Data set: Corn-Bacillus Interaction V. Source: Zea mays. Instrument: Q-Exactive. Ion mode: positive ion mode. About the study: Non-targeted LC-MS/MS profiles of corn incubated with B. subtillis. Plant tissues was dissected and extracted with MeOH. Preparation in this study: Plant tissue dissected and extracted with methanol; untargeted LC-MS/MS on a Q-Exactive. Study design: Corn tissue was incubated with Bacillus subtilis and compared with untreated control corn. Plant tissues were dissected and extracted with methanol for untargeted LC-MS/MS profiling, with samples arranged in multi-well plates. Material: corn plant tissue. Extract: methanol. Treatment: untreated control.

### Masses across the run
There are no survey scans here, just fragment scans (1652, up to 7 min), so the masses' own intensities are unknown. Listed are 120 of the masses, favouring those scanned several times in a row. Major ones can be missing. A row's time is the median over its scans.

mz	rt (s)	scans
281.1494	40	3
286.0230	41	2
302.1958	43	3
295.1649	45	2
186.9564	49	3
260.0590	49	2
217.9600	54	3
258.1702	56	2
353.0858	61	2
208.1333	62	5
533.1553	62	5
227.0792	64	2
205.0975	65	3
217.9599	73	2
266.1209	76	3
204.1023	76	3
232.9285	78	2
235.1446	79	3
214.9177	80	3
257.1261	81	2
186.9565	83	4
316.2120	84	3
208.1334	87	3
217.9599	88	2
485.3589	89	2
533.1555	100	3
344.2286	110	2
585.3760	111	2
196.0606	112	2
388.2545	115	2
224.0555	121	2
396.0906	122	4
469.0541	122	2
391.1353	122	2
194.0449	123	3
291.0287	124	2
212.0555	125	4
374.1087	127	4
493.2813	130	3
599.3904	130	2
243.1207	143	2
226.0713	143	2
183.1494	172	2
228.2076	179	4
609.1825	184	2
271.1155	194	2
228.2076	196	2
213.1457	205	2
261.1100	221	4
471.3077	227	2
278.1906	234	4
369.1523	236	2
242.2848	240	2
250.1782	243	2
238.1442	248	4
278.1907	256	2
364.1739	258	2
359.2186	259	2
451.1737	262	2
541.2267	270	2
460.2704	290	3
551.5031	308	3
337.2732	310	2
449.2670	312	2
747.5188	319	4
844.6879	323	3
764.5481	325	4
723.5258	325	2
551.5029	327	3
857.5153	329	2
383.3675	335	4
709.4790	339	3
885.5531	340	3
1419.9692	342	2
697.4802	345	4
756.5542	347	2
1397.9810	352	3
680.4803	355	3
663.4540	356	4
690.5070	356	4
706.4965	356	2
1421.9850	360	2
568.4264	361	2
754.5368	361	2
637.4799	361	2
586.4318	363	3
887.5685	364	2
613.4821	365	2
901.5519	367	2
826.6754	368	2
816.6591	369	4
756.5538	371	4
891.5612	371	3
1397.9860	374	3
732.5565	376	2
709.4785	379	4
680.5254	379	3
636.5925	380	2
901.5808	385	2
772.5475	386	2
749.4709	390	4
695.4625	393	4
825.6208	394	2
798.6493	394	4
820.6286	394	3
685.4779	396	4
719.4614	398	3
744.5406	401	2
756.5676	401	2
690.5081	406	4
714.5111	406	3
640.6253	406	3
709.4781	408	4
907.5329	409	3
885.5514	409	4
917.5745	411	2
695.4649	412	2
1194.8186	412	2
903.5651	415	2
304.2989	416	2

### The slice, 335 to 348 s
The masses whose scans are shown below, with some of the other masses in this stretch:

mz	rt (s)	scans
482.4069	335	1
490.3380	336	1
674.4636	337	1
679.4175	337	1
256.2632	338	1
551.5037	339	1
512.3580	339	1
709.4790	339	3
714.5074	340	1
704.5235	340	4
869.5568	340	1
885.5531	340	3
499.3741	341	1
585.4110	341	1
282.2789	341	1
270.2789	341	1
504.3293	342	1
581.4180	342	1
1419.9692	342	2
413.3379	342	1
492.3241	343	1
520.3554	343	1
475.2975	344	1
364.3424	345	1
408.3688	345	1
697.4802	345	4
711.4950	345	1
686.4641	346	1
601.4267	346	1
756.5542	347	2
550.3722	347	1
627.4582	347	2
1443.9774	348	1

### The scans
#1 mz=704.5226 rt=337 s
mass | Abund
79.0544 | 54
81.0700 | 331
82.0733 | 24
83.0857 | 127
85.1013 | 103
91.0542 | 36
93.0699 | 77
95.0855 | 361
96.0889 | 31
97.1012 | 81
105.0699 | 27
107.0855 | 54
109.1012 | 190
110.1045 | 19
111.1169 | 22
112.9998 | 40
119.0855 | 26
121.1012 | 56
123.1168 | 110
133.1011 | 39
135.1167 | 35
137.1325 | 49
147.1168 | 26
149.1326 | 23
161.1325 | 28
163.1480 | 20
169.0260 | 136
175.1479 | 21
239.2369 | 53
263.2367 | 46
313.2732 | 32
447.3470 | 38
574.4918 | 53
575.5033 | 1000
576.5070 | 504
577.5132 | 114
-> C38H75NO8P+; most likely C38H71O8P as [M+NH4]+. No structure assigned. (p = 0.97).
Peak formulas, by exact mass: 79.0544: C6H7+; 81.0700: C6H9+; 83.0857: C6H11+; 85.1013: C6H13+; 93.0699: C7H9+; 95.0855: C7H11+; 97.1012: C7H13+; 107.0855: C8H11+; 109.1012: C8H13+; 121.1012: C9H13+; 123.1168: C9H15+; 137.1325: C10H17+; 169.0260: C4H10O5P+; 239.2369: C16H31O+; 263.2367: C18H31O+; 575.5033: C37H67O4+

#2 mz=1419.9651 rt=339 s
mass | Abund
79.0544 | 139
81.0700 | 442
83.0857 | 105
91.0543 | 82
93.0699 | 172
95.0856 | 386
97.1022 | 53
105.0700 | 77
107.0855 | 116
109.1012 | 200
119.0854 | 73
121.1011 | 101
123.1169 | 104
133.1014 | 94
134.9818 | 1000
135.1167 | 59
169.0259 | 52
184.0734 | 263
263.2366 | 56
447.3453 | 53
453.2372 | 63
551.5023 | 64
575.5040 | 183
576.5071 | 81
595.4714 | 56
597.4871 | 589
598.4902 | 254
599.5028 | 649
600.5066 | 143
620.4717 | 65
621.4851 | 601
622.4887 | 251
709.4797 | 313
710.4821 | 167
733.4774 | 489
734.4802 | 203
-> By mass alone: 135.1167 C10H15+, 133.1014 C10H13+, 123.1169 C9H15+, 121.1011 C9H13+, 119.0854 C9H11+, 109.1012 C8H13+, 107.0855 C8H11+, 105.0700 C8H9+, 95.0856 C7H11+, 93.0699 C7H9+, 91.0543 C7H7+, 83.0857 C6H11+, 81.0700 C6H9+, 79.0544 C6H7+. No confident formula. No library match.

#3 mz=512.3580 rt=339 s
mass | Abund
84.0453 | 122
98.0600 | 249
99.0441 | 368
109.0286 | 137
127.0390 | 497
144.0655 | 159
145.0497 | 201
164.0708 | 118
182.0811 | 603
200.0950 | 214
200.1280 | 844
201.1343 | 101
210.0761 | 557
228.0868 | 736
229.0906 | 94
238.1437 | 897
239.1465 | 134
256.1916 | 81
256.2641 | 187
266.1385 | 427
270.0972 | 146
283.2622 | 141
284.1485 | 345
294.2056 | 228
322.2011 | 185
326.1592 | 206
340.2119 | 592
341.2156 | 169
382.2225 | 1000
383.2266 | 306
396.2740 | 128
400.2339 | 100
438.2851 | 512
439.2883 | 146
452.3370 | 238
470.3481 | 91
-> Best ion formula, uncertain: C28H50NO7+. (p = 0.64).
Peak formulas, by exact mass: 84.0453: C4H6NO+; 98.0600: C5H8NO+; 99.0441: C5H7O2+; 109.0286: C6H5O2+; 127.0390: C6H7O3+; 144.0655: C6H10NO3+; 145.0497: C6H9O4+; 164.0708: C9H10NO2+; 182.0811: C9H12NO3+; 200.1280: C10H18NO3+; 210.0761: C10H12NO4+; 228.0868: C10H14NO5+; 238.1437: C13H20NO3+; 256.1916: C14H26NO3+; 256.2641: C16H34NO+; 266.1385: C14H20NO4+; 270.0972: C12H16NO6+; 283.2622: C18H35O2+; 284.1485: C14H22NO5+; 294.2056: C17H28NO3+; 322.2011: C18H28NO4+ (C10H22O3 lost); 326.1592: C16H24NO6+ (C12H26O lost); 340.2119: C18H30NO5+ (C10H20O2 lost); 382.2225: C20H32NO6+ (C8H18O lost); 396.2740: C22H38NO5+ (C6H12O2 lost); 400.2339: C20H34NO7+ (C8H16 lost); 438.2851: C24H40NO6+ (C4H10O lost); 452.3370: C26H46NO5+ (C2H4O2 lost); 470.3481: C26H48NO6+ (C2H2O lost)

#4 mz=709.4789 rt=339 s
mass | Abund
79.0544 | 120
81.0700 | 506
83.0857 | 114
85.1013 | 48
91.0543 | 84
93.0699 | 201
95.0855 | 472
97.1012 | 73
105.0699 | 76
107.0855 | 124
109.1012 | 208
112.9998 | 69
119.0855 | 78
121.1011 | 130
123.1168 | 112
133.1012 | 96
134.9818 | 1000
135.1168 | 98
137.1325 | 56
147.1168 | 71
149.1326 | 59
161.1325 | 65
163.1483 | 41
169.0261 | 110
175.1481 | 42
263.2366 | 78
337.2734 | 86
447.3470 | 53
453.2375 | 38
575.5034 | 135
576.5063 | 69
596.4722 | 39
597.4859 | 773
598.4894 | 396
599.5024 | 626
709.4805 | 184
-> C38H71NaO8P+; most likely C38H71O8P as [M+Na]+. No structure assigned. (p = 0.94).
Peak formulas, by exact mass: 79.0544: C6H7+; 81.0700: C6H9+; 83.0857: C6H11+; 85.1013: C6H13+; 91.0543: C7H7+; 93.0699: C7H9+; 95.0855: C7H11+; 97.1012: C7H13+; 105.0699: C8H9+; 107.0855: C8H11+; 109.1012: C8H13+; 119.0855: C9H11+; 121.1011: C9H13+; 123.1168: C9H15+; 133.1012: C10H13+; 134.9818: CH5NaO4P+; 135.1168: C10H15+; 137.1325: C10H17+; 147.1168: C11H15+; 149.1326: C11H17+; 161.1325: C12H17+; 163.1483: C12H19+; 175.1481: C13H19+; 263.2366: C18H31O+; 599.5024: C37H68NaO4+ (CH3O4P lost); 709.4805: C38H71NaO8P+ precursor

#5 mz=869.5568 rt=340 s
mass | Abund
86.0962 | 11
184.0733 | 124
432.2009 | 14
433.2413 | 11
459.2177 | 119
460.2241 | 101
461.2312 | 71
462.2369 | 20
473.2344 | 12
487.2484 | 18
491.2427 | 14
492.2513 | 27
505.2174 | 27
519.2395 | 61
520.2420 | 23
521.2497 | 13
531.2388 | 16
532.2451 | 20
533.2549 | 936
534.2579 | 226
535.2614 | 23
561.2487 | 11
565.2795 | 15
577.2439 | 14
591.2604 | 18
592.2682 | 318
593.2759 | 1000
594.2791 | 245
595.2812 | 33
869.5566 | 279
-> Best ion formula, uncertain: C55H73N4O5+. (p = 0.51).
Candidates for C55H72N4O5 [M+H]+, with the chance of each: C=Cc1c(C)c2cc3nc(c4c5[nH]c(cc6nc(cc1[nH]2)C(C)=C6CC)c(C)c5C(=O)C4C(=O)OC)C(CCC(=O)OCC=C(C)CCC=C(C)CCCC(C)CCCC(C)C)C3C (in silico), p=13%; not listed, p=87%
Peak formulas, by exact mass: 460.2241: C27H30N3O4+; 519.2395: C32H31N4O3+; 533.2549: C33H33N4O3+; 592.2682: C35H36N4O5+•; 593.2759: C35H37N4O5+; 869.5566: C55H73N4O5+ precursor

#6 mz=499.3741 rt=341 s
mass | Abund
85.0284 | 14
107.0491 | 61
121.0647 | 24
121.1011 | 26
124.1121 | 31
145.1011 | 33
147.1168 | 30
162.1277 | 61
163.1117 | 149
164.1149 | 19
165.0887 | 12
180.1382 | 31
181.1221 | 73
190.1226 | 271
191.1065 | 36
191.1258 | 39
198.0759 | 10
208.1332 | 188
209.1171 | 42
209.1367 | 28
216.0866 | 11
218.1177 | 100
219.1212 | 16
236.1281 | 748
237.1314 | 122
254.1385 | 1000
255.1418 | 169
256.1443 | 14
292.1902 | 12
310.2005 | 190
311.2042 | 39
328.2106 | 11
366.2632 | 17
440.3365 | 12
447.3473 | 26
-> Best ion formula, uncertain: C27H51N2O6+. (p = 0.61).
Peak formulas, by exact mass: 107.0491: C7H7O+; 162.1277: C11H16N+; 163.1117: C11H15O+; 181.1221: C11H17O2+; 190.1226: C12H16NO+; 208.1332: C12H18NO2+; 209.1171: C12H17O3+; 218.1177: C13H16NO2+; 236.1281: C13H18NO3+; 254.1385: C13H20NO4+; 310.2005: C17H28NO4+ (C10H23NO2 lost)

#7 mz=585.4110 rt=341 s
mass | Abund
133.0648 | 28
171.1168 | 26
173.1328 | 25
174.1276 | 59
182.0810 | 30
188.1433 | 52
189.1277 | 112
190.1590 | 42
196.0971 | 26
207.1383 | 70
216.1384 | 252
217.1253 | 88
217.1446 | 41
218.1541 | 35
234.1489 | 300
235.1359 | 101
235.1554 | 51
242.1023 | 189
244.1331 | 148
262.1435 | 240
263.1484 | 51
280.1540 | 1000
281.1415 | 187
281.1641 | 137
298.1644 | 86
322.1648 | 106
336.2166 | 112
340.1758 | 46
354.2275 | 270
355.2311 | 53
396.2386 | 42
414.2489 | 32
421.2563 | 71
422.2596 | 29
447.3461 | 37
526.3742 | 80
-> By mass alone: 174.1276 C12H16N+. Ranked ion formulas (unconfirmed): C31H57N2O8+, score 0.37. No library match.

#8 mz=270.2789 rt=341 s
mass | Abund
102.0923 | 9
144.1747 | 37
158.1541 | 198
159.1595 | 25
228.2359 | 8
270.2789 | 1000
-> C17H36NO+; most likely C17H35NO as [M+H]+. No structure assigned. (p = 0.85). Likely class: Fatty Acyls.
Candidates for C17H35NO [M+H]+, with the chance of each: N-octylnonanamide, CCCCCCCCNC(=O)CCCCCCCC, p=14%; N-nonyloctanamide, CCCCCCCCCNC(=O)CCCCCCC, p=3%; not listed, p=83%
Peak formulas, by exact mass: 102.0923: C5H12NO+ (C12H24 lost); 144.1747: C9H22N+ (C8H14O lost); 158.1541: C9H20NO+ (C8H16 lost); 270.2789: C17H36NO+ precursor

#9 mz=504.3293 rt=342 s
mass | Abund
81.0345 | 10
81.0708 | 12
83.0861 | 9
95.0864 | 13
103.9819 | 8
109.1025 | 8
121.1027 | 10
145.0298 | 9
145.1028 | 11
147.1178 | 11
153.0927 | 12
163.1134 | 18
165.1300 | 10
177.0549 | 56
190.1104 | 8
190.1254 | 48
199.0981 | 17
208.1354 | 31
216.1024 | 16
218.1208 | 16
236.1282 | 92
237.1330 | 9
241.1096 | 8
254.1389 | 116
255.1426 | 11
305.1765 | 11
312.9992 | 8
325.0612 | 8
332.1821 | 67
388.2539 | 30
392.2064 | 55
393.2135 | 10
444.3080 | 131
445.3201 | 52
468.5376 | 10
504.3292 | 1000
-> Best ion formula, uncertain: C27H47NNaO6+. A better scan would help confirm this. (p = 0.79).
Peak formulas, by exact mass: 81.0345: C5H5O+; 81.0708: C6H9+; 83.0861: C6H11+; 95.0864: C7H11+; 147.1178: C11H15+; 177.0549: C10H9O3+; 216.1024: C13H14NO2+; 236.1282: C13H18NO3+; 254.1389: C13H20NO4+; 305.1765: C18H25O4+; 332.1821: C17H27NNaO4+ (C10H20O2 lost); 392.2064: C19H31NNaO6+ (C8H16 lost); 444.3080: C25H43NNaO4+ (C2H4O2 lost); 445.3201: C27H43NO4+•; 504.3292: C27H47NNaO6+ precursor

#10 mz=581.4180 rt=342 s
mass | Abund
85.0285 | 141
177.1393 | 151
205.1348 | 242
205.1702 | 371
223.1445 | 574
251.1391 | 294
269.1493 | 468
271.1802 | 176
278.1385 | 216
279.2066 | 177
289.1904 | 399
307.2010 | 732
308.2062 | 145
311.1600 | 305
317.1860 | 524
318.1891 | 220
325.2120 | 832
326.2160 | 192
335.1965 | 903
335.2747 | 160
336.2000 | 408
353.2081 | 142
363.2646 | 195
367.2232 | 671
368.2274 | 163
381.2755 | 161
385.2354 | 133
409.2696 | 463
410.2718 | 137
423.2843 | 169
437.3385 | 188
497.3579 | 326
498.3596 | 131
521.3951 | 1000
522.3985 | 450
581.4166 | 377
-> Losses from the precursor: C2H4O2 to 521.3951. By mass alone: 85.0285 C4H5O2+. Ranked ion formulas (unconfirmed): C32H57N2O7+, score 0.36. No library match.

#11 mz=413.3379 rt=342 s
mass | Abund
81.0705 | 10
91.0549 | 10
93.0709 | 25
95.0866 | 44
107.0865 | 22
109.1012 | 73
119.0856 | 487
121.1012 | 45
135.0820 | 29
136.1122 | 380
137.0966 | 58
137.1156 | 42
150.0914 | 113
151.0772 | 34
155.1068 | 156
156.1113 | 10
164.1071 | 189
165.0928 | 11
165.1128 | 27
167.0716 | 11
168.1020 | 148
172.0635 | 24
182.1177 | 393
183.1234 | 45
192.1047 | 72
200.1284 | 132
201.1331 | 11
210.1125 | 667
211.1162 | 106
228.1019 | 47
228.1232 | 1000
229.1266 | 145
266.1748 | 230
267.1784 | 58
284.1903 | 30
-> Best ion formula, uncertain: C23H45N2O4+. (p = 0.78).
Peak formulas, by exact mass: 109.1012: C8H13+; 119.0856: C9H11+; 121.1012: C9H13+; 136.1122: C9H14N+; 137.0966: C9H13O+; 150.0914: C9H12NO+; 155.1068: C9H15O2+; 164.1071: C10H14NO+; 168.1020: C9H14NO2+; 182.1177: C10H16NO2+; 200.1284: C10H18NO3+; 210.1125: C11H16NO3+; 228.1232: C11H18NO4+ (C12H27N lost)

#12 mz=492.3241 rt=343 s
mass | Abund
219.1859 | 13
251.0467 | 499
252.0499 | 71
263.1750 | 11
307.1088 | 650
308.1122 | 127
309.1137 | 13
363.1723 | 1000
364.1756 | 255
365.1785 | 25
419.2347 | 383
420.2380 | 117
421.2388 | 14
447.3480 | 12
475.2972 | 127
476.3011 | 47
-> [M+NH4]+ of C28H43O4P; best candidate, uncertain: bis(2,4-ditert-butylphenyl) hydrogen phosphate, CC(C)(C)c1ccc(OP(=O)(O)Oc2ccc(C(C)(C)C)cc2C(C)(C)C)c(C(C)(C)C)c1. (p = 0.64). Likely class: Organic phosphoric acids and derivatives.
Candidates for C28H43O4P [M+NH4]+, with the chance of each: bis(2,4-ditert-butylphenyl) hydrogen phosphate, CC(C)(C)c1ccc(OP(=O)(O)Oc2ccc(C(C)(C)C)cc2C(C)(C)C)c(C(C)(C)C)c1, p=64%; bis(2,6-ditert-butylphenyl) hydrogen phosphate, CC(C)(C)c1cccc(C(C)(C)C)c1OP(=O)(O)Oc1c(C(C)(C)C)cccc1C(C)(C)C, p=4%; bis(3,5-ditert-butylphenyl) hydrogen phosphate, CC(C)(C)c1cc(OP(=O)(O)Oc2cc(C(C)(C)C)cc(C(C)(C)C)c2)cc(C(C)(C)C)c1, p=3%; not listed, p=29%
Peak formulas, by exact mass: 251.0467: C12H12O4P+; 307.1088: C16H20O4P+ (C12H27N lost); 363.1723: C20H28O4P+ (C8H19N lost); 419.2347: C24H36O4P+ (C4H11N lost); 475.2972: C28H44O4P+ (NH3 lost)

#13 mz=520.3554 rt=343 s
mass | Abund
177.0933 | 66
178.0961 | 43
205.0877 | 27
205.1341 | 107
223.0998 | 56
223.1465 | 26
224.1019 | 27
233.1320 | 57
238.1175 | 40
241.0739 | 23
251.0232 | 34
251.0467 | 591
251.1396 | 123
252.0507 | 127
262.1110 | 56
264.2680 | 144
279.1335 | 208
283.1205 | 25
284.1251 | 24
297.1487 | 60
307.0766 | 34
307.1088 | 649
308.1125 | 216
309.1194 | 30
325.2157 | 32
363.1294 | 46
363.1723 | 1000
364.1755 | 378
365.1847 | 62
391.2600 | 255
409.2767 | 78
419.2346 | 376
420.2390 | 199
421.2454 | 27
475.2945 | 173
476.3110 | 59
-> [M+NH4]+ of C30H47O4P; best candidate, uncertain: bis(2,4-ditert-butylphenyl) ethyl phosphate, CCOP(=O)(Oc1ccc(C(C)(C)C)cc1C(C)(C)C)Oc1ccc(C(C)(C)C)cc1C(C)(C)C. (p = 0.63).
Candidates for C30H47O4P [M+NH4]+, with the chance of each: bis(2,4-ditert-butylphenyl) ethyl phosphate, CCOP(=O)(Oc1ccc(C(C)(C)C)cc1C(C)(C)C)Oc1ccc(C(C)(C)C)cc1C(C)(C)C, p=63%; not listed, p=37%
Peak formulas, by exact mass: 233.1320: C18H17+; 251.0467: C12H12O4P+; 251.1396: C11H24O4P+; 264.2680: C18H34N+; 307.1088: C16H20O4P+; 363.1723: C20H28O4P+ (C10H23N lost); 419.2346: C24H36O4P+ (C6H15N lost)

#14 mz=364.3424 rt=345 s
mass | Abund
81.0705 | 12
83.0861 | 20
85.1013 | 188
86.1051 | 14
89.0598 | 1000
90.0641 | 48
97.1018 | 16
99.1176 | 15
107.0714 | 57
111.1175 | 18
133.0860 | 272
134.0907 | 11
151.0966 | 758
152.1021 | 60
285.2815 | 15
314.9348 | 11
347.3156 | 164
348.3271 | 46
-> [M+NH4]+ of C20H42O4; a weak lead is 2-[2-(2-tetradecoxyethoxy)ethoxy]ethanol, CCCCCCCCCCCCCCOCCOCCOCCO or something close to it. (p = 0.61).
Peak formulas, by exact mass: 85.1013: C6H13+; 151.0966: C6H15O4+; 347.3156: C20H43O4+ (NH3 lost)

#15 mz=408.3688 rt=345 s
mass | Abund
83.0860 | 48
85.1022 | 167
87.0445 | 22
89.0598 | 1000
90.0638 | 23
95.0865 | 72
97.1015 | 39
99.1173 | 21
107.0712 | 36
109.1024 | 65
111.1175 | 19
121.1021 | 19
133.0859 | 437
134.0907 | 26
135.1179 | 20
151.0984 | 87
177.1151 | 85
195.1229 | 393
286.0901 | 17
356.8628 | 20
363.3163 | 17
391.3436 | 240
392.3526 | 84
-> [M+NH4]+ of C22H46O5; a weak lead is 2-[2-[2-(2-tetradecoxyethoxy)ethoxy]ethoxy]ethanol, CCCCCCCCCCCCCCOCCOCCOCCOCCO or something close to it. (p = 0.69). Likely class: Organooxygen compounds.
Peak formulas, by exact mass: 83.0860: C6H11+; 85.1022: C6H13+; 95.0865: C7H11+; 195.1229: C8H19O5+; 391.3436: C22H47O5+ (NH3 lost)

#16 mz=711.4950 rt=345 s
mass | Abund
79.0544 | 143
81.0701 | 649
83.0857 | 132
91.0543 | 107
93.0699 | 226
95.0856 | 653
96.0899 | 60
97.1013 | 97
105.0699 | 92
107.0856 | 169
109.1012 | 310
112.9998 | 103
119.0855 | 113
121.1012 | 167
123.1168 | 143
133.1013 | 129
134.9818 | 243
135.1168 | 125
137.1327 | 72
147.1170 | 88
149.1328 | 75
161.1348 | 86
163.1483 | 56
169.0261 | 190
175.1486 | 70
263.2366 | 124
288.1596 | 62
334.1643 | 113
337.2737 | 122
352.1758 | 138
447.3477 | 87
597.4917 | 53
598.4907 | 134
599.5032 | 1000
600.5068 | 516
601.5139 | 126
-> [M+H]+ of C40H71O8P; a weak lead is CCCCCC=CCC=CCCCCCCCC(=O)OCC(COP(=O)(O)OC)OC(=O)CCCCCCCC=CCC=CCCCCC or something close to it. (p = 0.55). Likely class: Glycerophospholipids.
Peak formulas, by exact mass: 79.0544: C6H7+; 81.0701: C6H9+; 83.0857: C6H11+; 91.0543: C7H7+; 93.0699: C7H9+; 95.0856: C7H11+; 97.1013: C7H13+; 105.0699: C8H9+; 107.0856: C8H11+; 109.1012: C8H13+; 112.9998: CH6O4P+; 119.0855: C9H11+; 121.1012: C9H13+; 123.1168: C9H15+; 133.1013: C10H13+; 135.1168: C10H15+; 137.1327: C10H17+; 147.1170: C11H15+; 149.1328: C11H17+; 163.1483: C12H19+; 169.0261: C4H10O5P+; 175.1486: C13H19+; 263.2366: C18H31O+; 337.2737: C21H37O3+; 447.3477: C28H47O4+; 599.5032: C39H67O4+ (CH5O4P lost)

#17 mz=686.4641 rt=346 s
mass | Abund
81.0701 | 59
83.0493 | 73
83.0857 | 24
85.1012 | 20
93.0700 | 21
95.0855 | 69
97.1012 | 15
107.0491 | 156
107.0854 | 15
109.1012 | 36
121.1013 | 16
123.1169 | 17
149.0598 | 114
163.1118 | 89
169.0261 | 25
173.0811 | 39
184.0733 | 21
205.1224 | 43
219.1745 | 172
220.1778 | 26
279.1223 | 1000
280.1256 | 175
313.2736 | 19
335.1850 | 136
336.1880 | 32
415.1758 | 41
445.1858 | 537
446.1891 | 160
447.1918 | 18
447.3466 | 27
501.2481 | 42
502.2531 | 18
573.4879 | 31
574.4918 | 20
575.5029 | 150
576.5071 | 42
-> Best ion formula, uncertain: C40H64NO8+. (p = 0.67).
Candidates for C40H60O8 [M+NH4]+, with the chance of each: CC(C)(C)c1cc(CCC(=O)OCC2(COC(=O)CCc3cc(C(C)(C)C)c(O)c(C(C)(C)C)c3)COCOC2)cc(C(C)(C)C)c1O (in silico), p=15%; not listed, p=85%
Peak formulas, by exact mass: 81.0701: C6H9+; 83.0493: C5H7O+; 95.0855: C7H11+; 107.0491: C7H7O+; 149.0598: C9H9O2+; 163.1118: C11H15O+; 205.1224: C13H17O2+; 219.1745: C15H23O+; 279.1223: C15H19O5+; 335.1850: C19H27O5+; 415.1758: C23H27O7+; 445.1858: C24H29O8+; 501.2481: C28H37O8+ (C12H27N lost)

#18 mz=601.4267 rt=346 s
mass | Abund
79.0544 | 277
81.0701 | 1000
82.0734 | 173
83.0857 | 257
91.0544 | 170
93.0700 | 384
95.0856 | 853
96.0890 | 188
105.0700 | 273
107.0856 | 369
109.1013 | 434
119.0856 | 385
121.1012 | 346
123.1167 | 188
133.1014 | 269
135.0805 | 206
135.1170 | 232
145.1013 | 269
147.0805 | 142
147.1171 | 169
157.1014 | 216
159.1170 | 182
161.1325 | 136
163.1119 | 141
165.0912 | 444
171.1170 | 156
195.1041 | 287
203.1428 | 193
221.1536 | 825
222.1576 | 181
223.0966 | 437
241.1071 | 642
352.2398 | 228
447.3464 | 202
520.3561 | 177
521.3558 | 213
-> Ion formula C40H57O4+; adduct and structure open. (p = 0.91). Likely class: Prenol lipids. A better scan would help confirm this.
Peak formulas, by exact mass: 79.0544: C6H7+; 81.0701: C6H9+; 83.0857: C6H11+; 91.0544: C7H7+; 93.0700: C7H9+; 95.0856: C7H11+; 105.0700: C8H9+; 107.0856: C8H11+; 109.1013: C8H13+; 119.0856: C9H11+; 121.1012: C9H13+; 123.1167: C9H15+; 133.1014: C10H13+; 135.0805: C9H11O+; 135.1170: C10H15+; 145.1013: C11H13+; 147.0805: C10H11O+; 147.1171: C11H15+; 157.1014: C12H13+; 159.1170: C12H15+; 161.1325: C12H17+; 163.1119: C11H15O+; 165.0912: C10H13O2+; 171.1170: C13H15+; 203.1428: C14H19O+; 221.1536: C14H21O2+; 223.0966: C12H15O4+; 352.2398: C24H32O2+•; 447.3464: C28H47O4+ (C12H10 lost); 520.3561: C34H48O4+•

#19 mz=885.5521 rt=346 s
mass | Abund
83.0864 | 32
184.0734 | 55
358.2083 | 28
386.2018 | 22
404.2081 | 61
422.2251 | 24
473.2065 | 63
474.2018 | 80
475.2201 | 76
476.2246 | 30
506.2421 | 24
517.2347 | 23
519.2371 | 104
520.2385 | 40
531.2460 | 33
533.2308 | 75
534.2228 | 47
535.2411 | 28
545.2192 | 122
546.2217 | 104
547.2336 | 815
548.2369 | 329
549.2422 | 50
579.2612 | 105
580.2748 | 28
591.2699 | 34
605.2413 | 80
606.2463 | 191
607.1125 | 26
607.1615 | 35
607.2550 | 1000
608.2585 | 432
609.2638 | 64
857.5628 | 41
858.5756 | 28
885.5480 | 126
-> C55H73N4O6+; most likely C55H72N4O6 as [M+H]+. No structure assigned. (p = 0.86).
Peak formulas, by exact mass: 404.2081: C22H30NO6+; 473.2065: C28H29N2O5+; 474.2018: C27H28N3O5+; 533.2308: C35H33O5+; 545.2192: C33H29N4O4+; 547.2336: C33H31N4O4+; 579.2612: C34H35N4O5+; 605.2413: C35H33N4O6+; 606.2463: C35H34N4O6+•; 607.2550: C35H35N4O6+; 857.5628: C54H73N4O5+ (CO lost); 885.5480: C55H73N4O6+ precursor

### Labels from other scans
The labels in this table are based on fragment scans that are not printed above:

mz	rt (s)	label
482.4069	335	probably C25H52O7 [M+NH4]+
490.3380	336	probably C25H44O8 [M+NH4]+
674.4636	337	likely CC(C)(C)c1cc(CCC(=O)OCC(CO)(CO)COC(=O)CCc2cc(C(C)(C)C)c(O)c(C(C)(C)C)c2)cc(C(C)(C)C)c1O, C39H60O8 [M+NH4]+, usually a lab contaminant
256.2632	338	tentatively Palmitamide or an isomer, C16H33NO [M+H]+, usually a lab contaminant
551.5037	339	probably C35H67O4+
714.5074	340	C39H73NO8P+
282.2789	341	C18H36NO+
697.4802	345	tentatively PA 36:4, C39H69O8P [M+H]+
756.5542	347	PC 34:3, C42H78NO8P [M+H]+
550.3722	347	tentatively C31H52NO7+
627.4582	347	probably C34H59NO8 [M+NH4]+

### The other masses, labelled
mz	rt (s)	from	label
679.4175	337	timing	probably [M+Na]+ of the molecule that gives 674.4636 (C39H60O8), usually a lab contaminant
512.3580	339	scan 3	tentatively C28H50NO7+
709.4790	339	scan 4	probably C38H71O8P [M+Na]+
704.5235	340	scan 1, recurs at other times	probably C38H71O8P [M+NH4]+ (perhaps background, or a peak's tail)
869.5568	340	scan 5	tentatively C55H73N4O5+
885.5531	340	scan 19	probably C55H72N4O6 [M+H]+
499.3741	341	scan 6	tentatively C27H51N2O6+
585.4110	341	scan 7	unassigned
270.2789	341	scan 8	probably C17H35NO [M+H]+
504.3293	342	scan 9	tentatively C27H47NNaO6+
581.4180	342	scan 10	unassigned
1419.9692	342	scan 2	unassigned
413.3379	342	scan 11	tentatively C23H45N2O4+
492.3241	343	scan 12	tentatively bis(2,4-ditert-butylphenyl) hydrogen phosphate, C28H43O4P [M+NH4]+, usually a lab contaminant
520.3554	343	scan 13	tentatively bis(2,4-ditert-butylphenyl) ethyl phosphate, C30H47O4P [M+NH4]+, usually a lab contaminant
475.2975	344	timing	probably [M+H]+ of the molecule that gives 492.3241 (C28H43O4P), usually a lab contaminant
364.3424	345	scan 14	tentatively 2-[2-(2-tetradecoxyethoxy)ethoxy]ethanol or an isomer, C20H42O4 [M+NH4]+, usually a lab contaminant
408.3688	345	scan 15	tentatively 2-[2-[2-(2-tetradecoxyethoxy)ethoxy]ethoxy]ethanol or an isomer, C22H46O5 [M+NH4]+, usually a lab contaminant
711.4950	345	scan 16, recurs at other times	tentatively CCCCCC=CCC=CCCCCCCCC(=O)OCC(COP(=O)(O)OC)OC(=O)CCCCCCCC=CCC=CCCCCC or an isomer, C40H71O8P [M+H]+ (perhaps background, or a peak's tail)
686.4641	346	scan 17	tentatively C40H64NO8+
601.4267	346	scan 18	probably C40H57O4+
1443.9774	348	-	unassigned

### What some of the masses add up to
- At 337 s, 2 masses probably come from one molecule, likely CC(C)(C)c1cc(CCC(=O)OCC(CO)(CO)COC(=O)CCc2cc(C(C)(C)C)c(O)c(C(C)(C)C)c2)cc(C(C)(C)C)c1O (C39H60O8), usually a lab contaminant: 674.4636 [M+NH4]+ and 679.4175 [M+Na]+.
- At 343 s, 2 masses probably come from one molecule, tentatively bis(2,4-ditert-butylphenyl) hydrogen phosphate (C28H43O4P), usually a lab contaminant: 492.3241 [M+NH4]+ and 475.2975 [M+H]+.